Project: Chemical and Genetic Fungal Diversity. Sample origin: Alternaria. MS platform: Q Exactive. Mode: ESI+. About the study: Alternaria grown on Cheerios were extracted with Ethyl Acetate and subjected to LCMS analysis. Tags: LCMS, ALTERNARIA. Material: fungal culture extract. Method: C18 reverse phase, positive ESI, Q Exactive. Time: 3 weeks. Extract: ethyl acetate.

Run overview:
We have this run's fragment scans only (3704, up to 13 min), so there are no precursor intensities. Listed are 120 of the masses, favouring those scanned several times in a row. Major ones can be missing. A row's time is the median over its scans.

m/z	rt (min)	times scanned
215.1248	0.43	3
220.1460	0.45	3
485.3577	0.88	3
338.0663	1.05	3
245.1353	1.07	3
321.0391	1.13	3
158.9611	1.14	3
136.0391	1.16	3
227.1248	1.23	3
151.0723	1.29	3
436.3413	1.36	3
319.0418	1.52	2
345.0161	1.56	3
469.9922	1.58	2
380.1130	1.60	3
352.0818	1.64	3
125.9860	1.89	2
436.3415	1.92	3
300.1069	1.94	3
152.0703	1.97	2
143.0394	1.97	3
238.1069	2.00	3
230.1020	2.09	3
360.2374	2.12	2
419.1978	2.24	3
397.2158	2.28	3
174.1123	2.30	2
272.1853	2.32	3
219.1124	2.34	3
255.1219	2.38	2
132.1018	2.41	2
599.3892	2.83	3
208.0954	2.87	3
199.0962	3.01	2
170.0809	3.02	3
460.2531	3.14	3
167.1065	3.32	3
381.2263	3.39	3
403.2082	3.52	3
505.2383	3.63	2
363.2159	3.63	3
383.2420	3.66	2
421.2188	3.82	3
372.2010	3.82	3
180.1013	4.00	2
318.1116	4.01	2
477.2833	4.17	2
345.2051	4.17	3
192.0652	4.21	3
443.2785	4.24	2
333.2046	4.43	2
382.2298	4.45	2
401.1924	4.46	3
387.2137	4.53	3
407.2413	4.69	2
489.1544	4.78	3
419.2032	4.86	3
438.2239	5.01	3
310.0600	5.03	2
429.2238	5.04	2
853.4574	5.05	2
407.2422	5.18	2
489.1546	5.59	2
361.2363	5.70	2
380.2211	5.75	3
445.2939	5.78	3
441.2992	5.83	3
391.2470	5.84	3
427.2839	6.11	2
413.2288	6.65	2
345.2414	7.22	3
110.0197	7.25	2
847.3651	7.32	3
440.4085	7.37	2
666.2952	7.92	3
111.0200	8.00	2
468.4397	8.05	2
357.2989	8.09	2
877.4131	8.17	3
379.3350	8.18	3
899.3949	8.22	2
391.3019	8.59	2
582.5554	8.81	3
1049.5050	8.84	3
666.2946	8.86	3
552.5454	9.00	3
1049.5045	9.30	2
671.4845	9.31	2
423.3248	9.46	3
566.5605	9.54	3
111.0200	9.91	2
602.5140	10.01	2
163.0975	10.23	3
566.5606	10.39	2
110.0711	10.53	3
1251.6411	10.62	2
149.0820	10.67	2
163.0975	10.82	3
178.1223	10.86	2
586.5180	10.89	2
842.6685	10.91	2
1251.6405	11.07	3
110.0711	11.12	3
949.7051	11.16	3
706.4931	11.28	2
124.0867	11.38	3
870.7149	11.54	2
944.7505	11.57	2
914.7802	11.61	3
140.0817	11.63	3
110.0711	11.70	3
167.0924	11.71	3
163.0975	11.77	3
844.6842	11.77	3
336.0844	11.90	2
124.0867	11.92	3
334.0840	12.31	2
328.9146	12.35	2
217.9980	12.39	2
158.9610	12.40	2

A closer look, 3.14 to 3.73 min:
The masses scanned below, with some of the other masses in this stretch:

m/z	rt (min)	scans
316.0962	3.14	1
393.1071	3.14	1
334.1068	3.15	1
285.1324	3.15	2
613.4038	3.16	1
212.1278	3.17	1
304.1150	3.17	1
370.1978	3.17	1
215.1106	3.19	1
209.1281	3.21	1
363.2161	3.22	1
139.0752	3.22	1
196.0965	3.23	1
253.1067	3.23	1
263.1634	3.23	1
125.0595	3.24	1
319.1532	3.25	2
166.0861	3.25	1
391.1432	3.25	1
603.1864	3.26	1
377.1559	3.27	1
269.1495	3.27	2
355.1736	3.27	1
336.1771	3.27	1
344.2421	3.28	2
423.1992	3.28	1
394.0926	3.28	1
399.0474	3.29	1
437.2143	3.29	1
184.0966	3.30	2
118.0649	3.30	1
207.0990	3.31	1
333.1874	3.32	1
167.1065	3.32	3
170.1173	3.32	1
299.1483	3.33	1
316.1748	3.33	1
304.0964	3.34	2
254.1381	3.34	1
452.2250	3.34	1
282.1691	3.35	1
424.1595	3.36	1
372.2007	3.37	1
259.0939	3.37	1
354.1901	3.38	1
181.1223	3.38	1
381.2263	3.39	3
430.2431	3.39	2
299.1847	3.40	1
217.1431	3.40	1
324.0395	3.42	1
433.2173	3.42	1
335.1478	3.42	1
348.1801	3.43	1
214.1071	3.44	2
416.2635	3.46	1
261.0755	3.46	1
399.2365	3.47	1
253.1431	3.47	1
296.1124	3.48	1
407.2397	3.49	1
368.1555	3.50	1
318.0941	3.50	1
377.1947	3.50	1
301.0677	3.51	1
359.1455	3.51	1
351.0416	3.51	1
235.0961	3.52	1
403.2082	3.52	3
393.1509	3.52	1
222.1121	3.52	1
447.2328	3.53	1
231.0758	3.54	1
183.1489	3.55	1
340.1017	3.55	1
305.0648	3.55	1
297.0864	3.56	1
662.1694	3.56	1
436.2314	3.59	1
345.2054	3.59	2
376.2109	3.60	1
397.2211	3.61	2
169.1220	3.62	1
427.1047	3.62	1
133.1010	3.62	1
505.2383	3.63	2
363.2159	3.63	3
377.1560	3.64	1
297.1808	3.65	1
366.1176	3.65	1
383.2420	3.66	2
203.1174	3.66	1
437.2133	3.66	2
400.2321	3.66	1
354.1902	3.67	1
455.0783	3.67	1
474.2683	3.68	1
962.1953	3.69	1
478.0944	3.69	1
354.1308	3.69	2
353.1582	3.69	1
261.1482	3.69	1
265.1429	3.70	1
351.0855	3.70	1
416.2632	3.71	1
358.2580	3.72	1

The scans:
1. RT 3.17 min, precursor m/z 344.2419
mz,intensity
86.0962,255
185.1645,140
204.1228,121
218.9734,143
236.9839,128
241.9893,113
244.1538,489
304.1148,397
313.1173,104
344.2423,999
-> Composition C18H34NO5+; not identified further. A better scan would help confirm this.

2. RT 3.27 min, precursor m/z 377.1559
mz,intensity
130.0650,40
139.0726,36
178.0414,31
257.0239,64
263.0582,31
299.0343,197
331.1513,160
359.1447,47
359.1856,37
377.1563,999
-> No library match. Formula: undetermined. Precursor loses H2O to 359.1447, CH2O2 to 331.1513. Low-mass fragments fit 130.0650 C9H8N+.

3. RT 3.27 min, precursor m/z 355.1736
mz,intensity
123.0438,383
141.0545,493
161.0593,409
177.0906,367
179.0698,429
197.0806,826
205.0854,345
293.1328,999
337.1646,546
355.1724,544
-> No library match. Formula: undetermined. Low-mass fragments fit 141.0545 C7H9O3+, 123.0438 C7H7O2+.

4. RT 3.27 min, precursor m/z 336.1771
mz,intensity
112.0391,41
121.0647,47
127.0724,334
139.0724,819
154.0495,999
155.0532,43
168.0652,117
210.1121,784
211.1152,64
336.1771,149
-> Best ion formula, uncertain: C16H27NNaO5+. Another ion of the same compound would help confirm this. (p = 0.70).
Annotated peaks:
112.0391 C5H6NO2+
121.0647 C8H9O+
127.0724 C5H12NaO2+
139.0724 C6H12NaO2+
154.0495 C7H8NO3+
168.0652 C8H10NO3+
210.1121 C11H16NO3+
336.1771 C16H27NNaO5+ precursor

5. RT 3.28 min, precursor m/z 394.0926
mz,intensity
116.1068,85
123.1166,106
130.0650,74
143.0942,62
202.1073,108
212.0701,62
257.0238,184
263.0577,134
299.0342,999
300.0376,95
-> Likely formula C15H18Cl2N2O5 ([M+NH4]+, ion C15H22Cl2N3O5+). (p = 0.78).
Ranked candidates for C15H18Cl2N2O5 [M+NH4]+:
CC(=O)Nc1ccc(C(O)C(COC(C)=O)NC(=O)C(Cl)Cl)cc1 (in silico) 0.20
not listed 0.80
Annotated peaks:
116.1068 C6H14NO+
123.1166 C9H15+
130.0650 C9H8N+
202.1073 C9H16NO4+
212.0701 C13H10NO2+
257.0238 C11H11Cl2N2O+
263.0577 C13H12ClN2O2+
299.0342 C13H13Cl2N2O2+

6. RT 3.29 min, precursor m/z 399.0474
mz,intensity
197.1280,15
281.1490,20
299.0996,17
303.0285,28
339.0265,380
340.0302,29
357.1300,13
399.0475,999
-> Comes out with scan 5, and the two masses fit one molecule, C15H18Cl2N2O5, as [M+NH4]+ there and [M+Na]+ here. The ion is then C15H18Cl2N2NaO5+.
Annotated peaks:
197.1280 C10H17N2O2+
299.0996 C14H16N2NaO4+ (loss of CH2Cl2O)
303.0285 C12H13Cl2N2O3+ (loss of C3H5NaO2)
339.0265 C13H14Cl2N2NaO3+ (loss of C2H4O2)
399.0475 C15H18Cl2N2NaO5+ precursor

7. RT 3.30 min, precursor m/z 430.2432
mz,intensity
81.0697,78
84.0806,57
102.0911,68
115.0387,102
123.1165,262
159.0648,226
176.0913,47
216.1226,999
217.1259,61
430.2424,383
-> [M+H]+ of C21H35NO8, probably COC(=O)CCC(=O)OCCN1C(C)(C)CC(OC(=O)CCC(=O)OC)CC1(C)C. (p = 0.78). Class: Carboxylic acids and derivatives.
Ranked candidates for C21H35NO8 [M+H]+:
COC(=O)CCC(=O)OCCN1C(C)(C)CC(OC(=O)CCC(=O)OC)CC1(C)C 0.78
not listed 0.22
Annotated peaks:
81.0697 C6H9+
84.0806 C5H10N+ tetrahydropyridinium (piperidine type)
102.0911 C5H12NO+
115.0387 C5H7O3+ (*C(=O)CCC(=O)OC)
123.1165 C9H15+
159.0648 C7H11O4+ (*CCOC(=O)CCC(=O)OC)
176.0913 C7H14NO4+
216.1226 C10H18NO4+
430.2424 C21H36NO8+ precursor

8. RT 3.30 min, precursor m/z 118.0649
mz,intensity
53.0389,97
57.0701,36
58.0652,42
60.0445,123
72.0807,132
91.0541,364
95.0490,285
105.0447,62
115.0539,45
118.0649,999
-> Composition C8H8N+; not identified further. A better scan would help confirm this.

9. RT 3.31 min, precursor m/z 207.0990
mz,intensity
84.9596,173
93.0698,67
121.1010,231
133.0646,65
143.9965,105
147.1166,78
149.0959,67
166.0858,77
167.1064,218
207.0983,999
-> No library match. Formula: undetermined. Low-mass fragments fit 93.0698 C7H9+.

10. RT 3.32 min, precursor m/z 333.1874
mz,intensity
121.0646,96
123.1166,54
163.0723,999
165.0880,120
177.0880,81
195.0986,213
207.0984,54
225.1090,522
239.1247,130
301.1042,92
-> Likely formula C12H24N6O5 ([M+H]+, ion C12H25N6O5+). (p = 0.96).
Ranked candidates for C12H24N6O5 [M+H]+:
COCN(COC)c1nc(NCO)nc(N(COC)COC)n1 0.47
COCNc1nc(N(CO)COC)nc(N(COC)COC)n1 0.30
not listed 0.23
Annotated peaks:
121.0646 C8H9O+
163.0723 C6H7N6+
165.0880 C6H9N6+
177.0880 C7H9N6+
239.1247 C9H15N6O2+

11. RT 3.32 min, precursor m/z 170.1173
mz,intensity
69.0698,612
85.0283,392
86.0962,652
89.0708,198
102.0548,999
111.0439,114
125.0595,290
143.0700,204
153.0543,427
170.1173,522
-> Composition C9H16NO2+; not identified further. (p = 0.99).
Annotated peaks:
69.0698 C5H9+
85.0283 C4H5O2+ (loss of C5H11N)
86.0962 C5H12N+ (loss of C4H4O2)
102.0548 C4H8NO2+ (loss of C5H8)
111.0439 C6H7O2+ (loss of C3H9N)
125.0595 C7H9O2+ (loss of C2H7N)
170.1173 C9H16NO2+ precursor

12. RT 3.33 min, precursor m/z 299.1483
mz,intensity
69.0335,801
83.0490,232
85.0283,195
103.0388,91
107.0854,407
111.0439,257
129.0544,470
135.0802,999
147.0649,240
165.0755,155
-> Likely formula C15H22O6 ([M+H]+, ion C15H23O6+). (p = 0.98).
Ranked candidates for C15H22O6 [M+H]+:
Cc1ccc(C2OCC(O)C(C(O)C(O)CO)O2)cc1C 0.14
Cc1ccc(C2OC(CO)C(O)C(C(O)CO)O2)cc1C 0.11
Cc1ccc(C2OCC(O)C(C(O)C(O)CO)O2)c(C)c1 0.05
not listed 0.70
Annotated peaks:
69.0335 C4H5O+
83.0490 C5H7O+
85.0283 C4H5O2+
103.0388 C4H7O3+
107.0854 C8H11+
111.0439 C6H7O2+
129.0544 C6H9O3+
135.0802 C9H11O+
147.0649 C6H11O4+
165.0755 C6H13O5+

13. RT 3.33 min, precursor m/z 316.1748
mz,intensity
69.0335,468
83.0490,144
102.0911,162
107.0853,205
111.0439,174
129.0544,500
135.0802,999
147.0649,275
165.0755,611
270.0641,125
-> Comes out with scan 12, and the two masses fit one molecule, C15H22O6, as [M+H]+ there and [M+NH4]+ here. The ion is then C15H26NO6+.
Annotated peaks:
69.0335 C4H5O+
83.0490 C5H7O+
107.0853 C8H11+
111.0439 C6H7O2+
129.0544 C6H9O3+
135.0802 C9H11O+
147.0649 C6H11O4+
165.0755 C6H13O5+

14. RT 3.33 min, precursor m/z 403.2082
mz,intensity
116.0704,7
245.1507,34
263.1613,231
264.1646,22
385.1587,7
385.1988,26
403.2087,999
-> Likely formula C21H32O6 ([M+Na]+, ion C21H32NaO6+). (p = 0.98).
Annotated peaks:
245.1507 C14H22NaO2+
263.1613 C14H24NaO3+
385.1988 C21H30NaO5+ (loss of H2O)
403.2087 C21H32NaO6+ precursor

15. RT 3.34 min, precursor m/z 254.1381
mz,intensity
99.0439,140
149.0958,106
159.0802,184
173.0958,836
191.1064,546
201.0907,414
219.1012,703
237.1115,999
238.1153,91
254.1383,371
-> Likely formula C13H16O4 ([M+NH4]+, ion C13H20NO4+). (p = 0.98).
Annotated peaks:
99.0439 C5H7O2+
149.0958 C10H13O+
159.0802 C11H11O+
173.0958 C12H13O+
191.1064 C12H15O2+ (loss of CH5NO2)
201.0907 C13H13O2+ (loss of 2 H2O + NH3)
219.1012 C13H15O3+ (loss of H2O + NH3)
237.1115 C13H17O4+ (loss of NH3)
254.1383 C13H20NO4+ precursor

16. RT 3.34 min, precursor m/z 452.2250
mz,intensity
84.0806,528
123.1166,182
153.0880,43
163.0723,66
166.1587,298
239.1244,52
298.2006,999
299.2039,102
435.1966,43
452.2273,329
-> Elutes with scan 7, and the two masses fit one molecule, C21H35NO8, as [M+H]+ there and [M+Na]+ here. [M+Na]+ of C21H35NO8; best candidate, uncertain: COC(=O)CCC(=O)OCCN1C(C)(C)CC(OC(=O)CCC(=O)OC)CC1(C)C. (p = 0.52).
Ranked candidates for C21H35NO8 [M+Na]+:
COC(=O)CCC(=O)OCCN1C(C)(C)CC(OC(=O)CCC(=O)OC)CC1(C)C 0.52
not listed 0.48
Annotated peaks:
84.0806 C5H10N+
123.1166 C9H15+
153.0880 C7H14NaO2+
163.0723 C8H12NaO2+
166.1587 C11H20N+
239.1244 C11H20NaO4+
298.2006 C16H28NO4+
435.1966 C21H32NaO8+ (loss of NH3)
452.2273 C21H35NNaO8+ precursor

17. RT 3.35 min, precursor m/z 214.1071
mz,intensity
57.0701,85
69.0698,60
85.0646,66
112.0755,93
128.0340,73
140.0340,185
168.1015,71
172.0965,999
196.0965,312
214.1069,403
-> Likely formula C10H15NO4 ([M+H]+, ion C10H16NO4+). (p = 0.95).
Annotated peaks:
57.0701 C4H9+
69.0698 C5H9+
85.0646 C5H9O+
112.0755 C6H10NO+
128.0340 C5H6NO3+ (loss of C5H10O)
140.0340 C6H6NO3+ (loss of C4H10O)
168.1015 C9H14NO2+ (loss of CH2O2)
172.0965 C8H14NO3+ (loss of C2H2O)
196.0965 C10H14NO3+ (loss of H2O)
214.1069 C10H16NO4+ precursor

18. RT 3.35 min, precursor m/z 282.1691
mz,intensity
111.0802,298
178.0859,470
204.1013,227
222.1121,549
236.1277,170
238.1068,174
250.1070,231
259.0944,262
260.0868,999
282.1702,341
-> Composition C15H24NO4+; not identified further. A better scan would help confirm this. (p = 0.94).
Annotated peaks:
111.0802 C7H11O+
178.0859 C10H12NO2+
204.1013 C12H14NO2+
222.1121 C12H16NO3+ (loss of C3H8O)
236.1277 C13H18NO3+ (loss of C2H6O)
238.1068 C12H16NO4+ (loss of C3H8)
282.1702 C15H24NO4+ precursor

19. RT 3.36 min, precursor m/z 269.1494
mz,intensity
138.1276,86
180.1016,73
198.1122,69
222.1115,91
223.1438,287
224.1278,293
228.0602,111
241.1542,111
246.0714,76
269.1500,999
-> Best ion formula, uncertain: C13H21N2O4+. (p = 0.77).
Annotated peaks:
138.1276 C9H16N+
180.1016 C10H14NO2+ (loss of C3H7NO2)
198.1122 C10H16NO3+ (loss of C3H5NO)
222.1115 C12H16NO3+ (loss of CH5NO)
223.1438 C12H19N2O2+ (loss of CH2O2)
224.1278 C12H18NO3+ (loss of CH3NO)
241.1542 C12H21N2O3+ (loss of CO)
269.1500 C13H21N2O4+ precursor

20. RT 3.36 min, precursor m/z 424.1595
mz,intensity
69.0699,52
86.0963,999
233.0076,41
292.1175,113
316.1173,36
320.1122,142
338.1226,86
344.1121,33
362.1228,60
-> Likely formula C20H25NO9 ([M+H]+, ion C20H26NO9+). (p = 0.95).
Annotated peaks:
69.0699 C5H9+
86.0963 C5H12N+
292.1175 C15H18NO5+
320.1122 C16H18NO6+
338.1226 C16H20NO7+ (loss of C4H6O2)
362.1228 C18H20NO7+ (loss of C2H6O2)

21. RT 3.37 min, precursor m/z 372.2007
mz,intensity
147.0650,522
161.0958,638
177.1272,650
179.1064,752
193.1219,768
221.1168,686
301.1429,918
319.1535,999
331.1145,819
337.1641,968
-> Composition C18H30NO7+; not identified further. (p = 1.00).
Annotated peaks:
147.0650 C6H11O4+
161.0958 C11H13O+
177.1272 C12H17O+
179.1064 C11H15O2+
193.1219 C12H17O2+
221.1168 C13H17O3+
301.1429 C18H21O4+
319.1535 C18H23O5+ (loss of 2 H2O + NH3)
337.1641 C18H25O6+ (loss of H2O + NH3)

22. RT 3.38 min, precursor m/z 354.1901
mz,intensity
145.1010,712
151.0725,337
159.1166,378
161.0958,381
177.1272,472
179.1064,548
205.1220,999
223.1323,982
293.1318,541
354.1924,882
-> Composition C18H28NO6+; not identified further. (p = 0.94).
Annotated peaks:
145.1010 C11H13+
159.1166 C12H15+
161.0958 C11H13O+
177.1272 C12H17O+
179.1064 C11H15O2+
205.1220 C13H17O2+
223.1323 C13H19O3+
354.1924 C18H28NO6+ precursor

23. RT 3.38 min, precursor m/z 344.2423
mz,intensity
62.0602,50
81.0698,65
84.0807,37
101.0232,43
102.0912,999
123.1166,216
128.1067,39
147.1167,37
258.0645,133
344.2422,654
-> Likely formula C18H33NO5 ([M+H]+, ion C18H34NO5+). (p = 0.94).
Ranked candidates for C18H33NO5 [M+H]+:
CCCOC(=O)CCC(=O)OC1CC(C)(C)N(CCO)C(C)(C)C1 (in silico) 0.07
CC(C)OC(=O)CCC(=O)OC1CC(C)(C)N(CCO)C(C)(C)C1 (in silico) 0.04
not listed 0.89
Annotated peaks:
62.0602 C2H8NO+
81.0698 C6H9+
101.0232 C4H5O3+
102.0912 C5H12NO+
123.1166 C9H15+
344.2422 C18H34NO5+ precursor

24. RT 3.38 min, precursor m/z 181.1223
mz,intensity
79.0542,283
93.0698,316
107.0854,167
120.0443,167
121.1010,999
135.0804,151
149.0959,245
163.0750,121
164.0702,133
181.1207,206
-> Composition C11H17O2+; not identified further. (p = 1.00).
Annotated peaks:
79.0542 C6H7+
93.0698 C7H9+ (loss of C4H8O2)
107.0854 C8H11+ (loss of C3H6O2)
135.0804 C9H11O+ (loss of C2H6O)
149.0959 C10H13O+ (loss of CH4O)
181.1207 C11H17O2+ precursor

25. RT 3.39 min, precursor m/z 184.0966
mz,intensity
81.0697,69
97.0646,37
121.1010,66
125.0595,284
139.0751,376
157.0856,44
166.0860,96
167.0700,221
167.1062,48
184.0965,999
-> Likely formula C9H13NO3 ([M+H]+, ion C9H14NO3+). (p = 0.92).
Ranked candidates for C9H13NO3 [M+H]+:
3-Aipta, CC(=O)C1=C(O)C(C(C)C)NC1=O 0.15
not listed 0.85
Annotated peaks:
81.0697 C6H9+
97.0646 C6H9O+ (loss of C3H5NO2)
125.0595 C7H9O2+ (loss of C2H5NO)
139.0751 C8H11O2+ (loss of CH3NO)
157.0856 C8H13O3+ (loss of HCN)
166.0860 C9H12NO2+ (loss of H2O)
167.0700 C9H11O3+ (loss of NH3)
184.0965 C9H14NO3+ precursor

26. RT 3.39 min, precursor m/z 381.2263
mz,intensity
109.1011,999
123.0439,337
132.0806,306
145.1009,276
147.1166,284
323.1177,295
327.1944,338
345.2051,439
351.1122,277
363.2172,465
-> Formula only (level 4): ion C21H33O6+; adduct uncertain.
Annotated peaks:
109.1011 C8H13+
123.0439 C7H7O2+
145.1009 C11H13+
147.1166 C11H15+
327.1944 C21H27O3+ (loss of 3 H2O)
345.2051 C21H29O4+ (loss of 2 H2O)
363.2172 C21H31O5+ (loss of H2O)

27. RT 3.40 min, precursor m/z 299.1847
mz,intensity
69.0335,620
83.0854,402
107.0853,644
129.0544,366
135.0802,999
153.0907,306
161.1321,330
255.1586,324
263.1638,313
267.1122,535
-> Composition C16H27O5+; not identified further. (p = 0.99).
Annotated peaks:
69.0335 C4H5O+
83.0854 C6H11+
107.0853 C8H11+
129.0544 C6H9O3+
135.0802 C9H11O+
153.0907 C9H13O2+
161.1321 C12H17+
255.1586 C14H23O4+ (loss of C2H4O)
263.1638 C16H23O3+ (loss of 2 H2O)

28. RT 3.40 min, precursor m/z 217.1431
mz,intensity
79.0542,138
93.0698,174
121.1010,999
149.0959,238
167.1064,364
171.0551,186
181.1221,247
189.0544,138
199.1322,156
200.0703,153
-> Likely formula C11H20O4 ([M+H]+, ion C11H21O4+). (p = 0.93).
Annotated peaks:
79.0542 C6H7+
93.0698 C7H9+
149.0959 C10H13O+
167.1064 C10H15O2+
181.1221 C11H17O2+ (loss of 2 H2O)
199.1322 C11H19O3+ (loss of H2O)

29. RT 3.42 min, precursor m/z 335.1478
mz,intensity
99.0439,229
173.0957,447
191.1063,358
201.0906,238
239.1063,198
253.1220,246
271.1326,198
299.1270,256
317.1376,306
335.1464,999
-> Best ion formula, uncertain: C18H23O6+. (p = 0.59).
Annotated peaks:
99.0439 C5H7O2+
173.0957 C12H13O+
191.1063 C12H15O2+
201.0906 C13H13O2+
239.1063 C16H15O2+
253.1220 C17H17O2+
271.1326 C17H19O3+ (loss of CH2O2 + H2O)
299.1270 C18H19O4+ (loss of 2 H2O)
317.1376 C18H21O5+ (loss of H2O)
335.1464 C18H23O6+ precursor

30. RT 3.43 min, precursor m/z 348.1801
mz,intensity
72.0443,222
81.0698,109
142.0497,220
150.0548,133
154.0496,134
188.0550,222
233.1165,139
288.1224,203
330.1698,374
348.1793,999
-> Likely formula C19H25NO5 ([M+H]+, ion C19H26NO5+). (p = 0.81).
Annotated peaks:
72.0443 C3H6NO+
81.0698 C6H9+
142.0497 C6H8NO3+
150.0548 C8H8NO2+
154.0496 C7H8NO3+
188.0550 C7H10NO5+
233.1165 C14H17O3+
288.1224 C16H18NO4+ (loss of C3H8O)
330.1698 C19H24NO4+ (loss of H2O)
348.1793 C19H26NO5+ precursor

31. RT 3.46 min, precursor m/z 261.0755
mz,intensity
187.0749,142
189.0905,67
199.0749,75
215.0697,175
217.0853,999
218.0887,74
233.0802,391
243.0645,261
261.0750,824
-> Composition C14H13O5+; not identified further. (p = 1.00).
Annotated peaks:
187.0749 C12H11O2+ (loss of C2H2O3)
189.0905 C12H13O2+ (loss of C2O3)
199.0749 C13H11O2+ (loss of CH2O3)
215.0697 C13H11O3+ (loss of CH2O2)
217.0853 C13H13O3+ (loss of CO2)
233.0802 C13H13O4+ (loss of CO)
243.0645 C14H11O4+ (loss of H2O)
261.0750 C14H13O5+ precursor

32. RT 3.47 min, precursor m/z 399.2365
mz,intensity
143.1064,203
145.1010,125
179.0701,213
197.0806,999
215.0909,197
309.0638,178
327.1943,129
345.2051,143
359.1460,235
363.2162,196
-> Likely formula C21H34O7 ([M+H]+, ion C21H35O7+). (p = 0.96).
Annotated peaks:
143.1064 C8H15O2+
145.1010 C11H13+
179.0701 C10H11O3+
197.0806 C10H13O4+
215.0909 C10H15O5+
327.1943 C21H27O3+
345.2051 C21H29O4+ (loss of 3 H2O)
363.2162 C21H31O5+ (loss of 2 H2O)

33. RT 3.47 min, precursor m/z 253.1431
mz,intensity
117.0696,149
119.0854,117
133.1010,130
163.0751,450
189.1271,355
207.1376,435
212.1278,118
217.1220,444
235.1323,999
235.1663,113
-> Likely formula C14H20O4 ([M+H]+, ion C14H21O4+). (p = 0.97).
Annotated peaks:
117.0696 C9H9+
119.0854 C9H11+
133.1010 C10H13+
163.0751 C10H11O2+ (loss of C4H10O2)
189.1271 C13H17O+ (loss of CH2O2 + H2O)
207.1376 C13H19O2+ (loss of CH2O2)
217.1220 C14H17O2+ (loss of 2 H2O)
235.1323 C14H19O3+ (loss of H2O)

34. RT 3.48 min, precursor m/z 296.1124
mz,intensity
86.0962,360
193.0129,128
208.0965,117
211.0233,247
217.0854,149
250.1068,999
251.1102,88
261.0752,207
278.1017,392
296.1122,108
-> Likely formula C14H17NO6 ([M+H]+, ion C14H18NO6+). (p = 0.89).
Annotated peaks:
86.0962 C5H12N+
193.0129 C9H5O5+
208.0965 C11H14NO3+ (loss of C3H4O3)
211.0233 C9H7O6+ (loss of C5H11N)
217.0854 C13H13O3+ (loss of CH5NO3)
250.1068 C13H16NO4+ (loss of CH2O2)
261.0752 C14H13O5+ (loss of H2O + NH3)
278.1017 C14H16NO5+ (loss of H2O)
296.1122 C14H18NO6+ precursor

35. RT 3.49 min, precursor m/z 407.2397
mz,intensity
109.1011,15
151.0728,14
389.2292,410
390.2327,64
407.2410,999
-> Likely formula C21H36O6 ([M+Na]+, ion C21H36NaO6+). (p = 0.98).
Ranked candidates for C21H36O6 [M+Na]+:
dihydrostemphyloxin I, CCC(CO)C1C(C)(O)C(=O)C2CC(C)(O)CC(C)C2C1(C)C(=O)CCO 0.15
Dihydrosarcostin, CC(O)C1(O)CCC2(O)C3(O)CCC4CC(O)CCC4(C)C3CC(O)C12C 0.04
not listed 0.81
Annotated peaks:
389.2292 C21H34NaO5+ (loss of H2O)
407.2410 C21H36NaO6+ precursor

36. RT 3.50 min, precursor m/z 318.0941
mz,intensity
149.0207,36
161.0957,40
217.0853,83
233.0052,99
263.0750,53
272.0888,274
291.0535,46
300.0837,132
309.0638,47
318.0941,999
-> Appears at about the same time as scan 34, and the two masses fit one molecule, C14H17NO6, as [M+H]+ there and [M+Na]+ here. That would make the ion C14H17NNaO6+.
Annotated peaks:
149.0207 C6H6NaO3+
161.0957 C11H13O+
217.0853 C13H13O3+
233.0052 C9H6NaO6+ (loss of C5H11N)
263.0750 C11H14NNaO5+•
272.0888 C13H15NNaO4+ (loss of CH2O2)
300.0837 C14H15NNaO5+ (loss of H2O)
318.0941 C14H17NNaO6+ precursor

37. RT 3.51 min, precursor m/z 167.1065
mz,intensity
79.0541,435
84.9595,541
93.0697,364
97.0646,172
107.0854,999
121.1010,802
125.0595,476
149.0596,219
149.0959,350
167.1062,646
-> Composition C10H15O2+; not identified further. (p = 1.00).
Annotated peaks:
79.0541 C6H7+ (loss of C4H8O2)
93.0697 C7H9+ (loss of C3H6O2)
97.0646 C6H9O+ (loss of C4H6O)
107.0854 C8H11+ (loss of C2H4O2)
125.0595 C7H9O2+ (loss of C3H6)
149.0959 C10H13O+ (loss of H2O)
167.1062 C10H15O2+ precursor

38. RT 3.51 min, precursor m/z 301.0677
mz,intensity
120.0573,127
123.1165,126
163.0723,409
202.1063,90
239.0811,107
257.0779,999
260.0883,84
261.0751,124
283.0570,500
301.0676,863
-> Likely formula C14H14O6 ([M+Na]+, ion C14H14NaO6+). (p = 0.90).
Annotated peaks:
120.0573 C8H8O+•
257.0779 C13H14NaO4+ (loss of CO2)
261.0751 C14H13O5+ (loss of HNaO)
283.0570 C14H12NaO5+ (loss of H2O)
301.0676 C14H14NaO6+ precursor

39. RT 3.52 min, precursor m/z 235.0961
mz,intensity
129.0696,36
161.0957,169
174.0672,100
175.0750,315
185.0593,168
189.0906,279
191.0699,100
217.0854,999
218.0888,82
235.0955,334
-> Likely formula C13H14O4 ([M+H]+, ion C13H15O4+). (p = 0.94).
Annotated peaks:
161.0957 C11H13O+ (loss of C2H2O3)
175.0750 C11H11O2+ (loss of C2H4O2)
185.0593 C12H9O2+
189.0906 C12H13O2+ (loss of CH2O2)
191.0699 C11H11O3+ (loss of C2H4O)
217.0854 C13H13O3+ (loss of H2O)
235.0955 C13H15O4+ precursor

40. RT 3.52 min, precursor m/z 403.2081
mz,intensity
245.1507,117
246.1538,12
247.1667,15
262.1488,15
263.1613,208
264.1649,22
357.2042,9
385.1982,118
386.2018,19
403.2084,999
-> Likely formula C21H32O6 ([M+Na]+, ion C21H32NaO6+). (p = 0.94).
Annotated peaks:
245.1507 C14H22NaO2+
247.1667 C14H24NaO2+
263.1613 C14H24NaO3+
357.2042 C20H30NaO4+ (loss of CH2O2)
385.1982 C21H30NaO5+ (loss of H2O)
403.2084 C21H32NaO6+ precursor

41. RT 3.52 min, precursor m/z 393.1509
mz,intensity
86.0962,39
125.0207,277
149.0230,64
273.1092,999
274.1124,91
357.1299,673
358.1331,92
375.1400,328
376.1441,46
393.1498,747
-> Likely formula C18H26O8 ([M+Na]+, ion C18H26NaO8+). (p = 0.99).
Annotated peaks:
125.0207 C4H6NaO3+
149.0230 C8H5O3+
273.1092 C14H18NaO4+
375.1400 C18H24NaO7+ (loss of H2O)
393.1498 C18H26NaO8+ precursor

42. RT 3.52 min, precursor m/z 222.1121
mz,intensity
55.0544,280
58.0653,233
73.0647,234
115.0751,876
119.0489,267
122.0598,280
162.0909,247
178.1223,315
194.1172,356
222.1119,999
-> Composition C12H16NO3+; not identified further. (p = 0.97).
Annotated peaks:
55.0544 C4H7+
58.0653 C3H8N+
73.0647 C4H9O+
115.0751 C6H11O2+
119.0489 C8H7O+
122.0598 C7H8NO+
162.0909 C10H12NO+ (loss of C2H4O2)
178.1223 C11H16NO+ (loss of CO2)
194.1172 C11H16NO2+ (loss of CO)
222.1119 C12H16NO3+ precursor

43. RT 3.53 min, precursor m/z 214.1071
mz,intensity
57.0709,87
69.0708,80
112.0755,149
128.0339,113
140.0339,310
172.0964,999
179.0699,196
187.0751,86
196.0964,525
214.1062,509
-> Likely formula C10H15NO4 ([M+H]+, ion C10H16NO4+). (p = 0.91).
Annotated peaks:
112.0755 C6H10NO+
128.0339 C5H6NO3+ (loss of C5H10O)
140.0339 C6H6NO3+ (loss of C4H10O)
172.0964 C8H14NO3+ (loss of C2H2O)
179.0699 C10H11O3+ (loss of H2O + NH3)
196.0964 C10H14NO3+ (loss of H2O)
214.1062 C10H16NO4+ precursor

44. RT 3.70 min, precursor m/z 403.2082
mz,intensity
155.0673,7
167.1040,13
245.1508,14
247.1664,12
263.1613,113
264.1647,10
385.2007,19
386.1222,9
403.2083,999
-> Likely formula C21H32O6 ([M+Na]+, ion C21H32NaO6+). (p = 0.95).
Annotated peaks:
155.0673 C6H12NaO3+
167.1040 C8H16NaO2+
245.1508 C14H22NaO2+
247.1664 C14H24NaO2+
263.1613 C14H24NaO3+
403.2083 C21H32NaO6+ precursor

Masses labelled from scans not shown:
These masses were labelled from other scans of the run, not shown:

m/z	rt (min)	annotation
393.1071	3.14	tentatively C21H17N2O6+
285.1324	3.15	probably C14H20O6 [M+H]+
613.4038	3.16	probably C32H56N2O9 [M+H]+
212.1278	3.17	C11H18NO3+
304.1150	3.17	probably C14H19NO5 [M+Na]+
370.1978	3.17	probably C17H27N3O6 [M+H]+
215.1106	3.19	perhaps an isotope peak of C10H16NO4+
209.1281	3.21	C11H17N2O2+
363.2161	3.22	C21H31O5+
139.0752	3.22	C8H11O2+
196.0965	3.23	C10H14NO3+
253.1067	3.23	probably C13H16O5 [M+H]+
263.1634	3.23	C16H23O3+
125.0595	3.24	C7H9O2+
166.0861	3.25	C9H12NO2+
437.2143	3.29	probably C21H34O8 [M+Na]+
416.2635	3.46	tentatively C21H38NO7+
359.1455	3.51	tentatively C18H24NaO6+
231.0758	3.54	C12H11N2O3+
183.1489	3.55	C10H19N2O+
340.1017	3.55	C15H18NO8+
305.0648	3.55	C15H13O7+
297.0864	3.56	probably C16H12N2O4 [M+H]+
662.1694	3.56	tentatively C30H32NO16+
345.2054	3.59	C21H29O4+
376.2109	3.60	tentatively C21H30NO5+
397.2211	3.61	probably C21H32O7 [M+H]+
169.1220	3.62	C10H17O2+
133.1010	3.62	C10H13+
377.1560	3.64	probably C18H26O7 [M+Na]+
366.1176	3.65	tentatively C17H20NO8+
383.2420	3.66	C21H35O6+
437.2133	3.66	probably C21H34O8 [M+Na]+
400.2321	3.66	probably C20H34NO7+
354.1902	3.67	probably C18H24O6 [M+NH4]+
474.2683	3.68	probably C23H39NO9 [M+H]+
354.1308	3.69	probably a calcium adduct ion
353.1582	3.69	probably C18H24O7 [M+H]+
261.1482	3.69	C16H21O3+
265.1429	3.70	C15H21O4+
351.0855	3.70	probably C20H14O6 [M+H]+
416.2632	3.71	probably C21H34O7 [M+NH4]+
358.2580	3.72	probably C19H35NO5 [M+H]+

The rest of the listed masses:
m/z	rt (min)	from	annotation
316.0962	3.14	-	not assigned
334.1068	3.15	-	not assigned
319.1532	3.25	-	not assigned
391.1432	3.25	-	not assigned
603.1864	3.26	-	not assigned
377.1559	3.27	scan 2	not assigned
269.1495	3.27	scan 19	tentatively C13H21N2O4+
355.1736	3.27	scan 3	not assigned
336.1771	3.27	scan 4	tentatively C16H27NNaO5+
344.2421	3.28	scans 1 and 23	probably C18H33NO5 [M+H]+
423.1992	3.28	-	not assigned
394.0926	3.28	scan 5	probably C15H18Cl2N2O5 [M+NH4]+
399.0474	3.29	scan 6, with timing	probably [M+Na]+ of the molecule that gives 394.0926 (C15H18Cl2N2O5)
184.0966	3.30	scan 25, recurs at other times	probably C9H13NO3 [M+H]+ (perhaps background, or a peak's tail)
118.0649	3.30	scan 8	probably C8H8N+
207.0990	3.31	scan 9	not assigned
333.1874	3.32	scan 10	probably C12H24N6O5 [M+H]+
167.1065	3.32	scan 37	C10H15O2+
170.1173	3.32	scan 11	C9H16NO2+
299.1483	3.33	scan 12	probably C15H22O6 [M+H]+
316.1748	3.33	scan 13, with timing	probably [M+NH4]+ of the molecule that gives 299.1483 (C15H22O6)
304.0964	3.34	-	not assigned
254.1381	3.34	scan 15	probably C13H16O4 [M+NH4]+
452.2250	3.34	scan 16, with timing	probably [M+Na]+ of the molecule that gives 430.2431 (C21H35NO8), usually a lab contaminant
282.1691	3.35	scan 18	probably C15H24NO4+
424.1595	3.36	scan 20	probably C20H25NO9 [M+H]+
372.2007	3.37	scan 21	C18H30NO7+
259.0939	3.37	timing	probably [M+Na]+ of the molecule that gives 254.1381 (C13H16O4)
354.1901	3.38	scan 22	C18H28NO6+
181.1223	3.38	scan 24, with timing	probably [M+H-2H2O]+ of the molecule that gives 217.1431 (C11H20O4)
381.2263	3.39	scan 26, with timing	probably [M+H-H2O]+ of the molecule that gives 399.2365 (C21H34O7)
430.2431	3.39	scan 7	likely COC(=O)CCC(=O)OCCN1C(C)(C)CC(OC(=O)CCC(=O)OC)CC1(C)C, C21H35NO8 [M+H]+, usually a lab contaminant
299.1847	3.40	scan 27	C16H27O5+
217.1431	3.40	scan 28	probably C11H20O4 [M+H]+
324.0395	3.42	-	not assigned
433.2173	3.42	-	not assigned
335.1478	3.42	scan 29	tentatively C18H23O6+
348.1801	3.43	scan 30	probably C19H25NO5 [M+H]+
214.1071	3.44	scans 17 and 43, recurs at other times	probably C10H15NO4 [M+H]+ (perhaps background, or a peak's tail)
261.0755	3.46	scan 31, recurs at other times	C14H13O5+ (perhaps background, or a peak's tail)
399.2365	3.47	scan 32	probably C21H34O7 [M+H]+
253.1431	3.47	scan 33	probably C14H20O4 [M+H]+
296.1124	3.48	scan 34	probably C14H17NO6 [M+H]+
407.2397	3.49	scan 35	probably C21H36O6 [M+Na]+
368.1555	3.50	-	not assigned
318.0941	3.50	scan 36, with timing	probably [M+Na]+ of the molecule that gives 296.1124 (C14H17NO6)
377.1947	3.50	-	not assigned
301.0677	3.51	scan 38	probably C14H14O6 [M+Na]+
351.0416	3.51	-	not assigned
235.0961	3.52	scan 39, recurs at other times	probably C13H14O4 [M+H]+ (perhaps background, or a peak's tail)
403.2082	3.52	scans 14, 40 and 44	probably C21H32O6 [M+Na]+
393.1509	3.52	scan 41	probably C18H26O8 [M+Na]+
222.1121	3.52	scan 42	C12H16NO3+
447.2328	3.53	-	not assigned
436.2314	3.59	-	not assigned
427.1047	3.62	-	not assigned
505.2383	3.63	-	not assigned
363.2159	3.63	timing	probably [M+H-2H2O]+ of the molecule that gives 416.2632 (C21H34O7)
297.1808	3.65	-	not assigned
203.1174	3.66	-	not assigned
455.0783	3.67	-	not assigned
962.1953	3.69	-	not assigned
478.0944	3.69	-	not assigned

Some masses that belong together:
- At 3.28 min, 2 masses probably come from one molecule, C15H18Cl2N2O5: 394.0926 [M+NH4]+ and 399.0474 [M+Na]+.
- At 3.33 min, 2 masses probably come from one molecule, C15H22O6: 299.1483 [M+H]+ and 316.1748 [M+NH4]+.
- At 3.34 min, 2 masses probably come from one molecule, C13H16O4: 254.1381 [M+NH4]+ and 259.0939 [M+Na]+.
- At 3.39 min, 2 masses probably come from one molecule, likely COC(=O)CCC(=O)OCCN1C(C)(C)CC(OC(=O)CCC(=O)OC)CC1(C)C (C21H35NO8), usually a lab contaminant: 430.2431 [M+H]+ and 452.2250 [M+Na]+.
- At 3.40 min, 2 masses probably come from one molecule, C11H20O4: 217.1431 [M+H]+ and 181.1223 [M+H-2H2O]+.
- At 3.47 min, 2 masses probably come from one molecule, C21H34O7: 399.2365 [M+H]+ and 381.2263 [M+H-H2O]+.
- At 3.48 min, 2 masses probably come from one molecule, C14H17NO6: 296.1124 [M+H]+ and 318.0941 [M+Na]+.
- At 3.71 min, 2 masses probably come from one molecule, C21H34O7: 416.2632 [M+NH4]+ and 363.2159 [M+H-2H2O]+.